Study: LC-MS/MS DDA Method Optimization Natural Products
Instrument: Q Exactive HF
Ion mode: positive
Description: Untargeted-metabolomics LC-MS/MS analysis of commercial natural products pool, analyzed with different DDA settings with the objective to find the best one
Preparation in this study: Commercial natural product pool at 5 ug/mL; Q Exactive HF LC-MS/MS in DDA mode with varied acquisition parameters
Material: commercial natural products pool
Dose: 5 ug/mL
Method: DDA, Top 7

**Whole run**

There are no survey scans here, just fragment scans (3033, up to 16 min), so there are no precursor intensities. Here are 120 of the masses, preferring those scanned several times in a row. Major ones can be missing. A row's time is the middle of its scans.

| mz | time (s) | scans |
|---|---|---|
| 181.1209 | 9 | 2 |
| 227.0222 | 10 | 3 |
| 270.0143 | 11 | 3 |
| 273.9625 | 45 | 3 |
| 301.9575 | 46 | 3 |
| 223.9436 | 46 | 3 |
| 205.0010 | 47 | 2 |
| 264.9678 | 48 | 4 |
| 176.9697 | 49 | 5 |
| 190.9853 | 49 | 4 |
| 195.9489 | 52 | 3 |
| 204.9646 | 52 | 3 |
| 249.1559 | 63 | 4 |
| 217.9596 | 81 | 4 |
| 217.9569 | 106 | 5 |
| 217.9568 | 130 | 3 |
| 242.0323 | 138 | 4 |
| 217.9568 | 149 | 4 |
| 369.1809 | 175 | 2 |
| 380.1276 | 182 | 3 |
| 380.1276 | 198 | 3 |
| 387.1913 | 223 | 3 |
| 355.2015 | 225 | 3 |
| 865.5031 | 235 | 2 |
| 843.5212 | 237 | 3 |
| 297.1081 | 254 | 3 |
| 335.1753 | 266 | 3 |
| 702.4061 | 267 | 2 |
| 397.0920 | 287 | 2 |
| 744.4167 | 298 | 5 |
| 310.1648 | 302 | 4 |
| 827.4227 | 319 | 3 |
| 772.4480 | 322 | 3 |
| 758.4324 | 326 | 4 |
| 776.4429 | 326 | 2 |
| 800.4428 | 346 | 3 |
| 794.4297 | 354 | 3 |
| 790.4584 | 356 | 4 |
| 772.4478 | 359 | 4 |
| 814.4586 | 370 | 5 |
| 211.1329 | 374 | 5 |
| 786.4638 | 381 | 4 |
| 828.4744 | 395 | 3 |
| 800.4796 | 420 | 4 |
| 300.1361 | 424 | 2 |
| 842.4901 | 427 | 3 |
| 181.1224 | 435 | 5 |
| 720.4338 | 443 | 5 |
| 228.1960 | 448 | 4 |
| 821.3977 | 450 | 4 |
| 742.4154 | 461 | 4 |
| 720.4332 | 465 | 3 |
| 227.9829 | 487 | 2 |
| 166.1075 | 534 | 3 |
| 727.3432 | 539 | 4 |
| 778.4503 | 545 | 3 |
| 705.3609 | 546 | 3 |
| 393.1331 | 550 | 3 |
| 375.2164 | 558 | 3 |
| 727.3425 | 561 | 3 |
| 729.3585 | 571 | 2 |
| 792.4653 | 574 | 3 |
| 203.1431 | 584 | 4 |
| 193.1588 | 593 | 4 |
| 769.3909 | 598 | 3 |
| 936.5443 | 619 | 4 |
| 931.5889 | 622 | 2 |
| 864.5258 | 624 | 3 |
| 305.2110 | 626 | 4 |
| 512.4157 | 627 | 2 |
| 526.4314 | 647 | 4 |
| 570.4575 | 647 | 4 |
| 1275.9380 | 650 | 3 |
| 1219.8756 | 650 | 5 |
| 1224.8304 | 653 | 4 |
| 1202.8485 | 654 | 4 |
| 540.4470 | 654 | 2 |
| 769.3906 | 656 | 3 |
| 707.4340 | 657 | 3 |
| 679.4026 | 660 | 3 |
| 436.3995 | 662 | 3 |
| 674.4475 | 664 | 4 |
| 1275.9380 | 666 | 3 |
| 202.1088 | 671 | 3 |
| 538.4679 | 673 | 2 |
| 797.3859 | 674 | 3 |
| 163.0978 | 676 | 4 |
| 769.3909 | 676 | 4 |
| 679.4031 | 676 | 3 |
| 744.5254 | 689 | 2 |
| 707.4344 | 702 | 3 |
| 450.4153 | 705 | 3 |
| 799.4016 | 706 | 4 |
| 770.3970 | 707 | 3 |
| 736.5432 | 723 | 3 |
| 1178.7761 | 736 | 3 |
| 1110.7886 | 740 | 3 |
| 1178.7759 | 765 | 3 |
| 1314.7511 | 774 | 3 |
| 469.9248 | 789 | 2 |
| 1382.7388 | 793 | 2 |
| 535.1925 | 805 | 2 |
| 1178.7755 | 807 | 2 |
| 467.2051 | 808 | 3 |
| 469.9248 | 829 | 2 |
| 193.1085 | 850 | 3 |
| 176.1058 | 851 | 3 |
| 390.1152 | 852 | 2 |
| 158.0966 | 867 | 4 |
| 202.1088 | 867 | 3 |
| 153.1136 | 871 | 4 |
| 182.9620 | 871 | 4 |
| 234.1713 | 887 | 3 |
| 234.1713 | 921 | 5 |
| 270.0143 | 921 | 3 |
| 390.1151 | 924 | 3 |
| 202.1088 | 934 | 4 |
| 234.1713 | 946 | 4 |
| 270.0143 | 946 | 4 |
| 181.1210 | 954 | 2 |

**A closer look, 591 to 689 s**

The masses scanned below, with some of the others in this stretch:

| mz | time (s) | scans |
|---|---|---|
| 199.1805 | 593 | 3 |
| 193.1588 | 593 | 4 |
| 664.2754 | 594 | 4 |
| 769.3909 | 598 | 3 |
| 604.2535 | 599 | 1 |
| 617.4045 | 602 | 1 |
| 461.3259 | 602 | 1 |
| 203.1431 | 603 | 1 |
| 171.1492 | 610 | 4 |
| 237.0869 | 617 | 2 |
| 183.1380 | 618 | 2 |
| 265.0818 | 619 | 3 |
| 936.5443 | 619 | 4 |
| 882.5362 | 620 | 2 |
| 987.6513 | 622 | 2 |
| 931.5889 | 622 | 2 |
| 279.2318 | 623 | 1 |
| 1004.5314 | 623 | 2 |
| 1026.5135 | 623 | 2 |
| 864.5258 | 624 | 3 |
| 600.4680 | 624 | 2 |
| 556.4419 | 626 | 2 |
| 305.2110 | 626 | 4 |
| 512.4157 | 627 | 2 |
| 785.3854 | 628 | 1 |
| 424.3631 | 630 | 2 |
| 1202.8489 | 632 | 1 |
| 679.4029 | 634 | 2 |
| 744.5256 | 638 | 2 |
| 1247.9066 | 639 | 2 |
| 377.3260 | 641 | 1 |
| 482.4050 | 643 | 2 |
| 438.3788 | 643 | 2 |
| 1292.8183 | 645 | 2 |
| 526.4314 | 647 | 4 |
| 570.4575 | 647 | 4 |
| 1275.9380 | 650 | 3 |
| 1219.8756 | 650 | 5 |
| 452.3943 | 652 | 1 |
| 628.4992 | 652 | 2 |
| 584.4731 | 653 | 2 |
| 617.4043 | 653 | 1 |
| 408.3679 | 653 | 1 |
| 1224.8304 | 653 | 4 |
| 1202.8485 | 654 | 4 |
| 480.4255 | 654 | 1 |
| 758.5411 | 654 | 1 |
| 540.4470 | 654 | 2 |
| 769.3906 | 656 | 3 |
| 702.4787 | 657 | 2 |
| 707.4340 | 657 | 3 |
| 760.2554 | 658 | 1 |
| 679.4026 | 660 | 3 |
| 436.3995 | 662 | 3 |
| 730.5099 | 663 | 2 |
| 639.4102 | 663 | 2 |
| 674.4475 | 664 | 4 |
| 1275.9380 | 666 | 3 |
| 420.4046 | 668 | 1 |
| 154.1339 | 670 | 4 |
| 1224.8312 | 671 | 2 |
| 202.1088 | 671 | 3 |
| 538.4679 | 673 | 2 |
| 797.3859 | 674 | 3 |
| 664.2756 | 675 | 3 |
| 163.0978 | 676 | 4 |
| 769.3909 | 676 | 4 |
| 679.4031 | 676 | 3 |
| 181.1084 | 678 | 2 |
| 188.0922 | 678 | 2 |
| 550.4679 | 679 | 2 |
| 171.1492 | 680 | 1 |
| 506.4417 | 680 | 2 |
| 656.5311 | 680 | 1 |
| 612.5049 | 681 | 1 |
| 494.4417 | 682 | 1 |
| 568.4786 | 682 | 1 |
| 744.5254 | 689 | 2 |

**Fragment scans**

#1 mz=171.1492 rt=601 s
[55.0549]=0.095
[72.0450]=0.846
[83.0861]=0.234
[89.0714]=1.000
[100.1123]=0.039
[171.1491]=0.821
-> C9H19N2O+; most likely C9H18N2O as [M+H]+. No structure assigned. (p = 0.91).
Ranked candidates for C9H18N2O [M+H]+:
  0.15 3-Cyclohexyl-1,1-dimethylurea, CN(C)C(=O)NC1CCCCC1
  0.85 none of these
Peak formulas, by exact mass:
  55.0549 C4H7+
  72.0450 C3H6NO+
  83.0861 C6H11+
  89.0714 C3H9N2O+
  171.1491 precursor

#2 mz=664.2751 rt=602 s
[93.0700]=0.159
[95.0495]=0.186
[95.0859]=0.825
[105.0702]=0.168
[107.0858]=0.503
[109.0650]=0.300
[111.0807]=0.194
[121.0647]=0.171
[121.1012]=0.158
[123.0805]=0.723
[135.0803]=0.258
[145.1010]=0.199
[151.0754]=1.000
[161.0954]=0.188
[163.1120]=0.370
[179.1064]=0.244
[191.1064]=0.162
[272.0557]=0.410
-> Composition C36H42NO11+; not identified further. (p = 0.93).
Peak formulas, by exact mass:
  93.0700 C7H9+
  95.0495 C6H7O+
  95.0859 C7H11+
  105.0702 C8H9+
  107.0858 C8H11+
  109.0650 C7H9O+
  111.0807 C7H11O+
  121.0647 C8H9O+
  121.1012 C9H13+
  123.0805 C8H11O+
  135.0803 C9H11O+
  145.1010 C11H13+
  151.0754 C9H11O2+
  161.0954 C11H13O+
  163.1120 C11H15O+
  179.1064 C11H15O2+
  191.1064 C12H15O2+
  272.0557 C14H10NO5+

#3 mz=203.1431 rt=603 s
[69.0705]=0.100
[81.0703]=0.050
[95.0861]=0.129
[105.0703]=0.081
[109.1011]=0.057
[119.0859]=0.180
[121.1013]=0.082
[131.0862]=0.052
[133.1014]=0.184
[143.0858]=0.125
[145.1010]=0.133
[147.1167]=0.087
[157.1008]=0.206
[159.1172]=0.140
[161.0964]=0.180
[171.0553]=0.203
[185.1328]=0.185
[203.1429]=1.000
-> Composition C14H19O+; not identified further. (p = 1.00).
Peak formulas, by exact mass:
  69.0705 C5H9+
  81.0703 C6H9+
  95.0861 C7H11+
  105.0703 C8H9+
  109.1011 C8H13+
  119.0859 C9H11+
  121.1013 C9H13+
  131.0862 C10H11+
  133.1014 C10H13+
  143.0858 C11H11+
  145.1010 C11H13+
  147.1167 C11H15+
  157.1008 C12H13+
  159.1172 C12H15+
  161.0964 C11H13O+
  185.1328 C14H17+
  203.1429 precursor

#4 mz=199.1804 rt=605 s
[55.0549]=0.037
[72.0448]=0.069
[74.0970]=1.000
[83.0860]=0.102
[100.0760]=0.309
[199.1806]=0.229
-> C11H23N2O+; most likely C11H22N2O as [M+H]+. No structure assigned. (p = 0.96). Likely class: Organic carbonic acids and derivatives.
Ranked candidates for C11H22N2O [M+H]+:
  0.20 3-cyclohexyl-1,1-diethylurea, CCN(CC)C(=O)NC1CCCCC1
  0.80 none of these
Peak formulas, by exact mass:
  72.0448 C3H6NO+
  74.0970 C4H12N+
  83.0860 C6H11+
  100.0760 C5H10NO+
  199.1806 precursor

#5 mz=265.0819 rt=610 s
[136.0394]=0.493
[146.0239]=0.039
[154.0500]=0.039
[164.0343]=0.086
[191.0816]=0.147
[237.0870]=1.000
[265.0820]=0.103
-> Composition C12H13N2O5+; not identified further. (p = 0.99).
Peak formulas, by exact mass:
  136.0394 C7H6NO2+
  164.0343 C8H6NO3+
  191.0816 C10H11N2O2+
  237.0870 C11H13N2O4+
  265.0820 precursor

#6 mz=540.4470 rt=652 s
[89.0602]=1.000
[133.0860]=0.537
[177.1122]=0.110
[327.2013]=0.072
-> [M+NH4]+ of C28H58O8; a weak lead is CCCCCCCCCCCCCCOCCOCCOCCOCCOCCOCCOCCO or something close to it. (p = 0.60). Likely class: Organooxygen compounds.
Peak formulas, by exact mass:
  327.2013 C14H31O8+

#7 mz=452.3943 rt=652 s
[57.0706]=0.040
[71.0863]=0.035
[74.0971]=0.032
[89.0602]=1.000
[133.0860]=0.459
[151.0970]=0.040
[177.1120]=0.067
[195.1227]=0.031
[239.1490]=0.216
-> [M+NH4]+ of C24H50O6; probably CCCCCCCCCCCCCCOCCOCCOCCOCCOCCO or a near isomer. (p = 0.74). Likely class: Organooxygen compounds.
Peak formulas, by exact mass:
  57.0706 C4H9+
  151.0970 C6H15O4+
  239.1490 C10H23O6+

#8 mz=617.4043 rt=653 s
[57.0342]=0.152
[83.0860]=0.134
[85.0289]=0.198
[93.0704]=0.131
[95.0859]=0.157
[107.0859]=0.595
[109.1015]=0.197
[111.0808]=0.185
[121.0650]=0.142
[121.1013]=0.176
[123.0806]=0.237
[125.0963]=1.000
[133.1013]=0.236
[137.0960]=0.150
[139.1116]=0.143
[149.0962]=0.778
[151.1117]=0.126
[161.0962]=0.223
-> Best ion formula, uncertain: C36H57O8+. (p = 0.58).
Peak formulas, by exact mass:
  57.0342 C3H5O+
  83.0860 C6H11+
  85.0289 C4H5O2+
  93.0704 C7H9+
  95.0859 C7H11+
  107.0859 C8H11+
  109.1015 C8H13+
  111.0808 C7H11O+
  121.0650 C8H9O+
  121.1013 C9H13+
  123.0806 C8H11O+
  125.0963 C8H13O+
  133.1013 C10H13+
  137.0960 C9H13O+
  139.1116 C9H15O+
  149.0962 C10H13O+
  151.1117 C10H15O+
  161.0962 C11H13O+

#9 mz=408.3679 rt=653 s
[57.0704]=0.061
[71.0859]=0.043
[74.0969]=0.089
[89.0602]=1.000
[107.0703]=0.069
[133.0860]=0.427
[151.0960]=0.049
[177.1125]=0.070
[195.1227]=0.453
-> [M+NH4]+ of C22H46O5; a weak lead is 2-[2-[2-(2-tetradecoxyethoxy)ethoxy]ethoxy]ethanol, CCCCCCCCCCCCCCOCCOCCOCCOCCO or something close to it. (p = 0.64). Likely class: Organooxygen compounds.
Peak formulas, by exact mass:
  57.0704 C4H9+
  71.0859 C5H11+
  107.0703 C4H11O3+
  151.0960 C6H15O4+
  195.1227 C8H19O5+

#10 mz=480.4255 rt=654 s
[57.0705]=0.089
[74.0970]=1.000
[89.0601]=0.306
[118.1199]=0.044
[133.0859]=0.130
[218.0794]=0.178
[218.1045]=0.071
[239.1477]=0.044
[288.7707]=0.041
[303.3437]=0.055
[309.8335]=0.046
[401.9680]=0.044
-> Best ion formula, uncertain: C26H58NO6+. (p = 0.87). Likely class: Organooxygen compounds.
Peak formulas, by exact mass:
  57.0705 C4H9+

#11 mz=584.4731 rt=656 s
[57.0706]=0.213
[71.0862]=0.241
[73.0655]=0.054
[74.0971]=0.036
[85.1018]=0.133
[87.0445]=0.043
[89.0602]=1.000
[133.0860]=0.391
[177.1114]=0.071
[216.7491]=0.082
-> [M+NH4]+ of C30H62O9; a weak lead is CCCCCCCCCCCCCCOCCOCCOCCOCCOCCOCCOCCOCCO or something close to it. (p = 0.60). Likely class: Organooxygen compounds.
Peak formulas, by exact mass:
  57.0706 C4H9+
  71.0862 C5H11+
  73.0655 C4H9O+
  85.1018 C6H13+
  87.0445 C4H7O2+
  89.0602 C4H9O2+
  133.0860 C6H13O3+
  177.1114 C8H17O4+

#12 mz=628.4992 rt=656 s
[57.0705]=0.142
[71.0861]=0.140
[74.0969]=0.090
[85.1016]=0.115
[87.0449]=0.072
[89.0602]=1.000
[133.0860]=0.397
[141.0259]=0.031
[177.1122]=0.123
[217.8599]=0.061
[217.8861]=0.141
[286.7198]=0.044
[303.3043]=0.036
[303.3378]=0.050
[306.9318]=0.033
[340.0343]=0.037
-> [M+NH4]+ of C32H66O10; a weak lead is CCCCCCCCCCCCCCOCCOCCOCCOCCOCCOCCOCCOCCOCCO or something close to it. (p = 0.50). Likely class: Organooxygen compounds.
Peak formulas, by exact mass:
  57.0705 C4H9+
  71.0861 C5H11+
  85.1016 C6H13+
  87.0449 C4H7O2+
  89.0602 C4H9O2+
  133.0860 C6H13O3+
  177.1122 C8H17O4+

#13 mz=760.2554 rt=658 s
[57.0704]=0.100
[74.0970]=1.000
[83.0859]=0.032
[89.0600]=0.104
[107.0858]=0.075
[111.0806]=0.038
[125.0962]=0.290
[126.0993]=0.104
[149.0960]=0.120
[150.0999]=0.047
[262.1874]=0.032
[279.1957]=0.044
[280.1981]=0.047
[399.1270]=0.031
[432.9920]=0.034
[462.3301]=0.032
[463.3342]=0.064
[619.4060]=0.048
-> By mass alone: 149.0960 C10H13O+, 125.0962 C8H13O+, 107.0858 C8H11+, 89.0600 C4H9O2+. No confident formula. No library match.

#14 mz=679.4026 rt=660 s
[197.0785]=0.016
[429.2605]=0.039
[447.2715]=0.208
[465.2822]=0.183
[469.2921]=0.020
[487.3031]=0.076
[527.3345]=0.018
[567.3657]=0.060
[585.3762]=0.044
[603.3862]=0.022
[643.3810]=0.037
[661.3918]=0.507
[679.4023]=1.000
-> [M+Na]+ of C35H60O11; a weak lead is Monensin B, COC(C(C)C(=O)O)C(C)C1OC2(CCC(C)(C3CCC(C)(C4OC(C5OC(O)(CO)C(C)CC5C)CC4C)O3)O2)CC(O)C1C or something close to it. (p = 0.52). Likely class: Fatty Acyls.
Ranked candidates for C35H60O11 [M+Na]+:
  0.43 Monensin B, COC(C(C)C(=O)O)C(C)C1OC2(CCC(C)(C3CCC(C)(C4OC(C5OC(O)(CO)C(C)CC5C)CC4C)O3)O2)CC(O)C1C
  0.57 none of these
Peak formulas, by exact mass:
  429.2605 C24H38NaO5+
  447.2715 C24H40NaO6+
  465.2822 C24H42NaO7+
  487.3031 C27H44NaO6+
  585.3762 C33H54NaO7+
  603.3862 C33H56NaO8+
  661.3918 C35H58NaO10+
  679.4023 precursor

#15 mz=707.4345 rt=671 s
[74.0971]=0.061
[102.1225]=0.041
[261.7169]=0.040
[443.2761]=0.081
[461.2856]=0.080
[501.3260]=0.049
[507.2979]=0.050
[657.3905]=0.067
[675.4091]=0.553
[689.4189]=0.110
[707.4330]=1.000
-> C37H64NaO11+; most likely C37H64O11 as [M+Na]+. No structure assigned. (p = 0.99). Likely class: Fatty Acyls.
Ranked candidates for C37H64O11 [M+Na]+:
  0.24 CCC1(C2OC(C3OC(O)(CO)C(C)CC3C)CC2C)CCC(C2(C)CCC3(CC(O)C(C)C(C(C)C(OC)C(C)C(=O)OC)O3)O2)O1
  0.06 CCC(C(=O)O)C(OC)C(C)C1OC2(CCC(C)(C3CCC(CC)(C4OC(C5OC(O)(CO)C(C)CC5C)CC4C)O3)O2)CC(O)C1C
  0.05 CCC1(C2OC(C3OC(CO)(OC)C(C)CC3C)CC2C)CCC(C2(C)CCC3(CC(O)C(C)C(C(C)C(OC)C(C)C(=O)O)O3)O2)O1
  0.05 CCC1(C2OC(C3OC(O)(CO)C(C)CC3C)CC2C)CCC(C2(C)CCC3(CC(OC)C(C)C(C(C)C(OC)C(C)C(=O)O)O3)O2)O1
  0.04 CCC1(C2OC(C3OC(O)(CO)C(C)CC3C)CC2C)CCC(C2(C)CCC3(CC(O)C(C)C(C(C)C(CCCC(=O)O)OC)O3)O2)O1
  0.56 none of these
Peak formulas, by exact mass:
  443.2761 C25H40NaO5+
  501.3260 C23H49O11+
  675.4091 C36H60NaO10+
  707.4330 precursor

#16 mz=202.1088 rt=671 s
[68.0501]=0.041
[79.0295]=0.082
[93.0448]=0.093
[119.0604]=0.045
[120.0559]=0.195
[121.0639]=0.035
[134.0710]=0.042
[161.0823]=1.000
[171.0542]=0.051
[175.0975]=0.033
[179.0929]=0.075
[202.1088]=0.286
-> Composition C10H12N5+; not identified further. (p = 0.99).
Peak formulas, by exact mass:
  68.0501 C4H6N+
  79.0295 C4H3N2+
  93.0448 C5H5N2+
  119.0604 C7H7N2+
  120.0559 C6H6N3+
  134.0710 C7H8N3+
  161.0823 C8H9N4+
  202.1088 precursor

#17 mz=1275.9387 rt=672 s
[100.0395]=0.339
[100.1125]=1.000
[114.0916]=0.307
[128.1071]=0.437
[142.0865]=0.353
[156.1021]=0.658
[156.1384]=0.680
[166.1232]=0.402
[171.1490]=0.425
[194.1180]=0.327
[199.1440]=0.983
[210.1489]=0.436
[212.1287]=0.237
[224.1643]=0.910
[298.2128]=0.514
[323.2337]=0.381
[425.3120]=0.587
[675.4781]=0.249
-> Composition C66H123N12O12+; not identified further. (p = 0.91).
Peak formulas, by exact mass:
  100.0395 C4H6NO2+
  100.1125 C6H14N+
  114.0916 C6H12NO+
  128.1071 C7H14NO+
  142.0865 C7H12NO2+
  156.1021 C8H14NO2+
  156.1384 C9H18NO+
  166.1232 C10H16NO+
  171.1490 C9H19N2O+
  194.1180 C11H16NO2+
  199.1440 C10H19N2O2+
  210.1489 C12H20NO2+
  212.1287 C11H18NO3+
  224.1643 C13H22NO2+
  298.2128 C15H28N3O3+
  323.2337 C18H31N2O3+

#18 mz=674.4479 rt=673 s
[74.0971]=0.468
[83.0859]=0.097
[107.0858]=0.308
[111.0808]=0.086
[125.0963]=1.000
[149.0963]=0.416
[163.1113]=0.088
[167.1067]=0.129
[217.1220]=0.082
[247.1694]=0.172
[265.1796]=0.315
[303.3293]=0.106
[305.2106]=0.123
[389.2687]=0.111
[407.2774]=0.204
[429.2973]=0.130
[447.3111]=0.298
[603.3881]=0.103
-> This mass peaks at the same time as that of scan 14, and the two masses fit one molecule, C35H60O11, as [M+Na]+ there and [M+NH4]+ here. The ion is then C35H64NO11+.
Peak formulas, by exact mass:
  83.0859 C6H11+
  107.0858 C8H11+
  111.0808 C7H11O+
  125.0963 C8H13O+
  149.0963 C10H13O+
  163.1113 C11H15O+
  167.1067 C10H15O2+
  217.1220 C14H17O2+
  247.1694 C16H23O2+
  265.1796 C16H25O3+
  305.2106 C19H29O3+
  603.3881 C35H55O8+

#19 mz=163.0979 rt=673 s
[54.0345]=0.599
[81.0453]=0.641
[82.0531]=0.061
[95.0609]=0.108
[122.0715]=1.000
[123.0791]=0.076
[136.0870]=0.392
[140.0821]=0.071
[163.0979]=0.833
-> Composition C8H11N4+; not identified further. (p = 1.00).
Peak formulas, by exact mass:
  54.0345 C3H4N+
  81.0453 C4H5N2+
  95.0609 C5H7N2+
  122.0715 C6H8N3+
  136.0870 C7H10N3+
  163.0979 precursor

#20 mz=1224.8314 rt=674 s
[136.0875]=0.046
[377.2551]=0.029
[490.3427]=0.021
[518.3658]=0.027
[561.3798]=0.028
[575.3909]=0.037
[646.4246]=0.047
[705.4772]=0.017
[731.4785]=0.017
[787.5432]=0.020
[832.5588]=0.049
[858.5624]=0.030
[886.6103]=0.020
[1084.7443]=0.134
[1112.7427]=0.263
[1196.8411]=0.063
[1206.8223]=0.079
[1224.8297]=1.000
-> C62H111N11NaO12+; most likely C62H111N11O12 as [M+Na]+. No structure assigned. (p = 0.98).
Peak formulas, by exact mass:
  136.0875 C7H10N3+
  377.2551 C20H33N4O3+
  1084.7443 C60H96N10O8+•
  1206.8223 C62H109N11NaO11+
  1224.8297 precursor

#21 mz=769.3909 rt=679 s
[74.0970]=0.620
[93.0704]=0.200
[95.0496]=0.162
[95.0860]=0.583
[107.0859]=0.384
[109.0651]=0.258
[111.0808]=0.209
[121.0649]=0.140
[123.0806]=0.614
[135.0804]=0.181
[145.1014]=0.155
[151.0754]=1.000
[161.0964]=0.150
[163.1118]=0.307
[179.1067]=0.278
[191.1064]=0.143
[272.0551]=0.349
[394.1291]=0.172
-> C41H57N2O12+; most likely C41H56N2O12 as [M+H]+. No structure assigned. (p = 0.86).
Ranked candidates for C41H56N2O12 [M+H]+:
  0.29 CCN(CC)C(=O)COc1cc2c(O)c3c(O)c(C)c4c(c13)C(=O)C(C)(OC=CC(OC)C(C)C(O)C(C)C(O)C(C)C(O)C(C)C=CC=C(C)C(=O)N2)O4
  0.07 CCCNCc1c2c(O)c3c(O)c(C)c4c(c3c1O)C(=O)C(C)(OC=CC(OC)C(C)C(OC(C)=O)C(C)C(O)C(C)C(O)C(C)C=CC=C(C)C(=O)N2)O4
  0.64 none of these
Peak formulas, by exact mass:
  74.0970 C4H12N+
  93.0704 C7H9+
  95.0496 C6H7O+
  95.0860 C7H11+
  107.0859 C8H11+
  109.0651 C7H9O+
  111.0808 C7H11O+
  121.0649 C8H9O+
  123.0806 C8H11O+
  135.0804 C9H11O+
  145.1014 C11H13+
  151.0754 C9H11O2+
  161.0964 C11H13O+
  163.1118 C11H15O+
  179.1067 C11H15O2+
  191.1064 C12H15O2+
  272.0551 C14H10NO5+
  394.1291 C22H20NO6+

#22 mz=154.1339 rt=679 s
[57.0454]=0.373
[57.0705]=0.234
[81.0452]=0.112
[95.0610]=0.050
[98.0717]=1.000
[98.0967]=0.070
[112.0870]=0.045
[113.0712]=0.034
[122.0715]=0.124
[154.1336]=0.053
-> C8H16N3+; most likely C8H15N3 as [M+H]+. No structure assigned. (p = 0.94).
Peak formulas, by exact mass:
  57.0454 C2H5N2+
  57.0705 C4H9+
  81.0452 C4H5N2+
  95.0610 C5H7N2+
  98.0717 C4H8N3+
  98.0967 C6H12N+
  112.0870 C5H10N3+
  154.1336 precursor

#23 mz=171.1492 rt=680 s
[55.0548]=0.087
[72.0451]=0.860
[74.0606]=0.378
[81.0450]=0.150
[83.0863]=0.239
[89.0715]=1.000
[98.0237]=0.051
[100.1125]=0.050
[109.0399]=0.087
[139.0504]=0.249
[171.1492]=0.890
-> [M+H]+ of C9H18N2O; a weak lead is 3-Cyclohexyl-1,1-dimethylurea, CN(C)C(=O)NC1CCCCC1 or something close to it. (p = 0.55).
Ranked candidates for C9H18N2O [M+H]+:
  0.32 3-Cyclohexyl-1,1-dimethylurea, CN(C)C(=O)NC1CCCCC1
  0.68 none of these
Peak formulas, by exact mass:
  55.0548 C4H7+
  72.0451 C3H6NO+
  74.0606 C3H8NO+
  81.0450 C4H5N2+
  83.0863 C6H11+
  89.0715 C3H9N2O+
  100.1125 C6H14N+
  171.1492 precursor

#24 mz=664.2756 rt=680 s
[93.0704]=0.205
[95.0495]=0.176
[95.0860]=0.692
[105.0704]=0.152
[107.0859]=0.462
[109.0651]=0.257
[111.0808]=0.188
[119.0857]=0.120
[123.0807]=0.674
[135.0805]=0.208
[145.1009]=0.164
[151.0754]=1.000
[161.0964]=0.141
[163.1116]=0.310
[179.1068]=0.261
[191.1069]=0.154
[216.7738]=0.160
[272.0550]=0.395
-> Composition C36H42NO11+; not identified further. (p = 0.93).
Peak formulas, by exact mass:
  93.0704 C7H9+
  95.0495 C6H7O+
  95.0860 C7H11+
  105.0704 C8H9+
  107.0859 C8H11+
  109.0651 C7H9O+
  111.0808 C7H11O+
  119.0857 C9H11+
  123.0807 C8H11O+
  135.0805 C9H11O+
  145.1009 C11H13+
  151.0754 C9H11O2+
  161.0964 C11H13O+
  163.1116 C11H15O+
  179.1068 C11H15O2+
  191.1069 C12H15O2+
  272.0550 C14H10NO5+

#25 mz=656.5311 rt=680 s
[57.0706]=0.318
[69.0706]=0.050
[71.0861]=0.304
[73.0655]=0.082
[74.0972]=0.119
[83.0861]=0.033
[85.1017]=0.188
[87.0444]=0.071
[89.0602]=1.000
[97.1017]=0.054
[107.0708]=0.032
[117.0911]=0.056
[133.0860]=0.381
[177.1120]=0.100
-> [M+NH4]+ of C34H70O10; probably CCCCCCCCCCCCCCCCOCCOCCOCCOCCOCCOCCOCCOCCOCCO or a near isomer. (p = 0.71). Likely class: Organooxygen compounds.
Peak formulas, by exact mass:
  57.0706 C4H9+
  69.0706 C5H9+
  71.0861 C5H11+
  73.0655 C4H9O+
  85.1017 C6H13+
  87.0444 C4H7O2+
  97.1017 C7H13+
  117.0911 C6H13O2+

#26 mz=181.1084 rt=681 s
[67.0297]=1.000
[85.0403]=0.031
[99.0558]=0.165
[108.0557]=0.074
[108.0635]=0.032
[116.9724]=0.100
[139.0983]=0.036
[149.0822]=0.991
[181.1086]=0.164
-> Best ion formula, uncertain: C8H13N4O+. (p = 0.81).
Peak formulas, by exact mass:
  67.0297 C3H3N2+
  99.0558 C4H7N2O+
  108.0557 C5H6N3+
  149.0822 C7H9N4+
  181.1086 precursor

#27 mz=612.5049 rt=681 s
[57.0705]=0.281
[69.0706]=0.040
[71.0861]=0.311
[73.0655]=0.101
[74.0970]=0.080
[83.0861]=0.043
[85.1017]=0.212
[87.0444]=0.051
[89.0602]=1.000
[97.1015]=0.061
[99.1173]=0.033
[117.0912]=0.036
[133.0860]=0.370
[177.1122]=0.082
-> [M+NH4]+ of C32H66O9; a weak lead is CCCCCCCCCCCCOCCOCCOCCOCCOCCOCCOCCOCCOCCCC or something close to it. (p = 0.65). Likely class: Organooxygen compounds.
Peak formulas, by exact mass:
  57.0705 C4H9+
  69.0706 C5H9+
  71.0861 C5H11+
  73.0655 C4H9O+
  83.0861 C6H11+
  85.1017 C6H13+
  87.0444 C4H7O2+
  97.1015 C7H13+

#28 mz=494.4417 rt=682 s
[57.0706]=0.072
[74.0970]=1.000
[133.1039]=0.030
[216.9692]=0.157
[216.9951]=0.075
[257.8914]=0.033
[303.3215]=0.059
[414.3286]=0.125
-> Best ion formula, uncertain: C27H60NO6+. A better scan would help confirm this. (p = 0.79).
Peak formulas, by exact mass:
  57.0706 C4H9+

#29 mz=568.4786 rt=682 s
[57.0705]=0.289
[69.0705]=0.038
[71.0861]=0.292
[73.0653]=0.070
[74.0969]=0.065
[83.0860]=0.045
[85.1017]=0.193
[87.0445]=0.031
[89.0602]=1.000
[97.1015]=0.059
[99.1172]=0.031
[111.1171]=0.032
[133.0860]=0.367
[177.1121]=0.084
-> [M+NH4]+ of C30H62O8; a weak lead is CCCCCCCCCCCCCCCCOCCOCCOCCOCCOCCOCCOCCO or something close to it. (p = 0.66). Likely class: Organooxygen compounds.
Peak formulas, by exact mass:
  57.0705 C4H9+
  71.0861 C5H11+
  73.0653 C4H9O+
  83.0860 C6H11+
  85.1017 C6H13+
  97.1015 C7H13+

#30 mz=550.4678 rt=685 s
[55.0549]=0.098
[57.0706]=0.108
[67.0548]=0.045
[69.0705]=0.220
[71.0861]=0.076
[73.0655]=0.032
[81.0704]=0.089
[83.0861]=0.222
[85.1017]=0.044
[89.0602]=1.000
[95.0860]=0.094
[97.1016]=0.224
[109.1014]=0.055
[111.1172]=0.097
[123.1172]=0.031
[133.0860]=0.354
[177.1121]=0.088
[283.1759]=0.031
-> [M+NH4]+ of C30H60O7; a weak lead is CCCCCCCCC=CCCCCCCCCOCCOCCOCCOCCOCCOCCO or something close to it. (p = 0.63). Likely class: Organooxygen compounds.
Peak formulas, by exact mass:
  55.0549 C4H7+
  57.0706 C4H9+
  67.0548 C5H7+
  69.0705 C5H9+
  71.0861 C5H11+
  81.0704 C6H9+
  83.0861 C6H11+
  85.1017 C6H13+
  95.0860 C7H11+
  97.1016 C7H13+
  109.1014 C8H13+
  111.1172 C8H15+

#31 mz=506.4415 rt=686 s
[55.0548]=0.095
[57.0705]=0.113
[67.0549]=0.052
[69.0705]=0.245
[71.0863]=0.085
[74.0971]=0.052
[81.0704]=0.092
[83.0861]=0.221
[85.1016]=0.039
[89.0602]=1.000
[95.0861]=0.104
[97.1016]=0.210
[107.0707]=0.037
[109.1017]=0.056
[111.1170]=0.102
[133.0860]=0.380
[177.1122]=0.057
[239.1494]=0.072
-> [M+NH4]+ of C28H56O6; a weak lead is CCCCCCCCC=CCCCCCCCCOCCOCCOCCOCCOCCO or something close to it. (p = 0.60). Likely class: Organooxygen compounds.
Peak formulas, by exact mass:
  55.0548 C4H7+
  57.0705 C4H9+
  67.0549 C5H7+
  69.0705 C5H9+
  71.0863 C5H11+
  81.0704 C6H9+
  83.0861 C6H11+
  95.0861 C7H11+
  97.1016 C7H13+
  109.1017 C8H13+
  111.1170 C8H15+
  239.1494 C10H23O6+

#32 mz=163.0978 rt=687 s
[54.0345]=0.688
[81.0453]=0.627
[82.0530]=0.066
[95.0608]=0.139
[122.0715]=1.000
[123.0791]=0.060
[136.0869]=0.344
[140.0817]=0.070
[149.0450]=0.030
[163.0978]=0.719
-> Composition C8H11N4+; not identified further. (p = 1.00).
Peak formulas, by exact mass:
  54.0345 C3H4N+
  81.0453 C4H5N2+
  95.0608 C5H7N2+
  122.0715 C6H8N3+
  136.0869 C7H10N3+
  163.0978 precursor

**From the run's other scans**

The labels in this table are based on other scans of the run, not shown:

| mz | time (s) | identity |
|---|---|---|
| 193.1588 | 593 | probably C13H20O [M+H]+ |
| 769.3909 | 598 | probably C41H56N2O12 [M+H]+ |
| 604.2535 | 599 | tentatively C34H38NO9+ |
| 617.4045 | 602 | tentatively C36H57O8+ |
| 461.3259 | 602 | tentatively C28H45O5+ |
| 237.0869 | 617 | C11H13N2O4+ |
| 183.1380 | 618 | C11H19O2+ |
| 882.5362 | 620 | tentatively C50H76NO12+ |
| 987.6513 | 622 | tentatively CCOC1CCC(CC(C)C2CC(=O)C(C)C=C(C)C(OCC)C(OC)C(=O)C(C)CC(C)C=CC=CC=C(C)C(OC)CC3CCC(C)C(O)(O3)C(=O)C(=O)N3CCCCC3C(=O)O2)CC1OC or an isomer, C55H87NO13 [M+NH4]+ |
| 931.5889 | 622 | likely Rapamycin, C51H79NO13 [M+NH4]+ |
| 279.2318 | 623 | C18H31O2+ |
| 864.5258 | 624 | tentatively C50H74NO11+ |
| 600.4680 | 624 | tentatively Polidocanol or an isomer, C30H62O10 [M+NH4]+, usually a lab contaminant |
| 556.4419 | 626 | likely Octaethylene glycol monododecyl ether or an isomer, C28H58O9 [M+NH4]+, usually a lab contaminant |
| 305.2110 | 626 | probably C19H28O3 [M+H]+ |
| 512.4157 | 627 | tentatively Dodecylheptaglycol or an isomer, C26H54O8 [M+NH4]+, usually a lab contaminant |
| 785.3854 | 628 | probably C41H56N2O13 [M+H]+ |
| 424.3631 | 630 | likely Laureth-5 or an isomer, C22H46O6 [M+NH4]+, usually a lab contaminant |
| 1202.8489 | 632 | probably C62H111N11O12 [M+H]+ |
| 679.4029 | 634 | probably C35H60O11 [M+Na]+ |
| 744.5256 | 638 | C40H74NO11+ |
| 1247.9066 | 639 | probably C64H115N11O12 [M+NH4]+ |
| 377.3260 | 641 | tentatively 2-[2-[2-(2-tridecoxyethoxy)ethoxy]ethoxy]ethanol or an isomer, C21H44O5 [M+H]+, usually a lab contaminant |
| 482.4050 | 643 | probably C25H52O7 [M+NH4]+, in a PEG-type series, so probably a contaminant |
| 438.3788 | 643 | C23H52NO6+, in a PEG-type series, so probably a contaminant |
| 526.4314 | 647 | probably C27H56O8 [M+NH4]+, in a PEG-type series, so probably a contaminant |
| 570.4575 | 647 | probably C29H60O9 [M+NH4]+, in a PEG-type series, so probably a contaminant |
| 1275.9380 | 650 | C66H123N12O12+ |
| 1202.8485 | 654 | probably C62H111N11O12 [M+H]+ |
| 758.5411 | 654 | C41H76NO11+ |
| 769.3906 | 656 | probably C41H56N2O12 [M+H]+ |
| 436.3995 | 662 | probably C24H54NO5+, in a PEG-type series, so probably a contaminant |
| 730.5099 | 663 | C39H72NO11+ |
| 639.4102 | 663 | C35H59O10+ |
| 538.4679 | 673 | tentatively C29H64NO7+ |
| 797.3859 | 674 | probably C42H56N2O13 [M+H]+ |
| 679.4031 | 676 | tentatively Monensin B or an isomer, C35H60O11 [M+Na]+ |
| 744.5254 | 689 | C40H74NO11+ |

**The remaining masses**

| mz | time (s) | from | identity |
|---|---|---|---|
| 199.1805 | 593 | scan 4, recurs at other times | probably C11H22N2O [M+H]+ (perhaps background, or a peak's tail) |
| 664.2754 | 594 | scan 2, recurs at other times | C36H42NO11+ (perhaps background, or a peak's tail) |
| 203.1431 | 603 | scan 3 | C14H19O+ |
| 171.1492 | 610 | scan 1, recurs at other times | probably C9H18N2O [M+H]+ (perhaps background, or a peak's tail) |
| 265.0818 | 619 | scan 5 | C12H13N2O5+ |
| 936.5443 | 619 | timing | probably [M+Na]+ of the molecule that gives 931.5889 (likely Rapamycin) |
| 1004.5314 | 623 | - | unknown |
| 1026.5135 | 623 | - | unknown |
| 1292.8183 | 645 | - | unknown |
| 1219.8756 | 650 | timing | probably [M+NH4]+ of the molecule that gives 1202.8485 (C62H111N11O12) |
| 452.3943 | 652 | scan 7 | likely CCCCCCCCCCCCCCOCCOCCOCCOCCOCCO or an isomer, C24H50O6 [M+NH4]+, usually a lab contaminant |
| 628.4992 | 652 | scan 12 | tentatively CCCCCCCCCCCCCCOCCOCCOCCOCCOCCOCCOCCOCCOCCO or an isomer, C32H66O10 [M+NH4]+, usually a lab contaminant |
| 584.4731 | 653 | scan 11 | tentatively CCCCCCCCCCCCCCOCCOCCOCCOCCOCCOCCOCCOCCO or an isomer, C30H62O9 [M+NH4]+, usually a lab contaminant |
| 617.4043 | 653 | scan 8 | tentatively C36H57O8+ |
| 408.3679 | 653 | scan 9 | tentatively 2-[2-[2-(2-tetradecoxyethoxy)ethoxy]ethoxy]ethanol or an isomer, C22H46O5 [M+NH4]+, usually a lab contaminant |
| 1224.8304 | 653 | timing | probably [M+Na]+ of the molecule that gives 1202.8485 (C62H111N11O12) |
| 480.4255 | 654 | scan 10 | tentatively C26H58NO6+, in a PEG-type series, so probably a contaminant |
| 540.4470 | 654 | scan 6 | tentatively CCCCCCCCCCCCCCOCCOCCOCCOCCOCCOCCOCCO or an isomer, C28H58O8 [M+NH4]+, usually a lab contaminant |
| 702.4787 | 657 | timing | probably [M+NH4]+ of the molecule that gives 707.4340 (C37H64O11) |
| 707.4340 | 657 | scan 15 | probably C37H64O11 [M+Na]+ |
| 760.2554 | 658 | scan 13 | unknown |
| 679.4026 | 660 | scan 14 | tentatively Monensin B or an isomer, C35H60O11 [M+Na]+ |
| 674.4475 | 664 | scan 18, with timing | probably [M+NH4]+ of the molecule that gives 679.4026 (tentatively Monensin B or an isomer) |
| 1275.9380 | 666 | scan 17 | C66H123N12O12+ |
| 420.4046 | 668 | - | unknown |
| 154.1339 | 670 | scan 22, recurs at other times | probably C8H15N3 [M+H]+ (perhaps background, or a peak's tail) |
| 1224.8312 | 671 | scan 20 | probably C62H111N11O12 [M+Na]+ |
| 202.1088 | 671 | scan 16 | C10H12N5+ |
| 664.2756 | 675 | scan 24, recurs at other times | C36H42NO11+ (perhaps background, or a peak's tail) |
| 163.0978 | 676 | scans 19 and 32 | C8H11N4+ |
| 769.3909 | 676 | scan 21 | probably C41H56N2O12 [M+H]+ |
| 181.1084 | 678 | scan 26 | tentatively C8H13N4O+ |
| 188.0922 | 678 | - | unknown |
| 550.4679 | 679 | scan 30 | tentatively CCCCCCCCC=CCCCCCCCCOCCOCCOCCOCCOCCOCCO or an isomer, C30H60O7 [M+NH4]+, usually a lab contaminant |
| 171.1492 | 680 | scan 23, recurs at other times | tentatively 3-Cyclohexyl-1,1-dimethylurea or an isomer, C9H18N2O [M+H]+ (perhaps background, or a peak's tail) |
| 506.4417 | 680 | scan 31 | tentatively CCCCCCCCC=CCCCCCCCCOCCOCCOCCOCCOCCO or an isomer, C28H56O6 [M+NH4]+, usually a lab contaminant |
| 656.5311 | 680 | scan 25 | likely CCCCCCCCCCCCCCCCOCCOCCOCCOCCOCCOCCOCCOCCOCCO or an isomer, C34H70O10 [M+NH4]+, usually a lab contaminant |
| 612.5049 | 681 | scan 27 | tentatively CCCCCCCCCCCCOCCOCCOCCOCCOCCOCCOCCOCCOCCCC or an isomer, C32H66O9 [M+NH4]+, usually a lab contaminant |
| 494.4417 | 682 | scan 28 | tentatively C27H60NO6+ |
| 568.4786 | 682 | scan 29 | tentatively CCCCCCCCCCCCCCCCOCCOCCOCCOCCOCCOCCOCCO or an isomer, C30H62O8 [M+NH4]+, usually a lab contaminant |

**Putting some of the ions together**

- At 622 s, 2 masses probably come from one molecule, likely Rapamycin (C51H79NO13): 931.5889 [M+NH4]+ and 936.5443 [M+Na]+.
- At 654 s, 3 masses probably come from one molecule, C62H111N11O12: 1202.8485 [M+H]+, 1224.8304 [M+Na]+ and 1219.8756 [M+NH4]+.
- At 657 s, 2 masses probably come from one molecule, C37H64O11: 707.4340 [M+Na]+ and 702.4787 [M+NH4]+.
- At 660 s, 2 masses probably come from one molecule, tentatively Monensin B or an isomer (C35H60O11): 679.4026 [M+Na]+ and 674.4475 [M+NH4]+.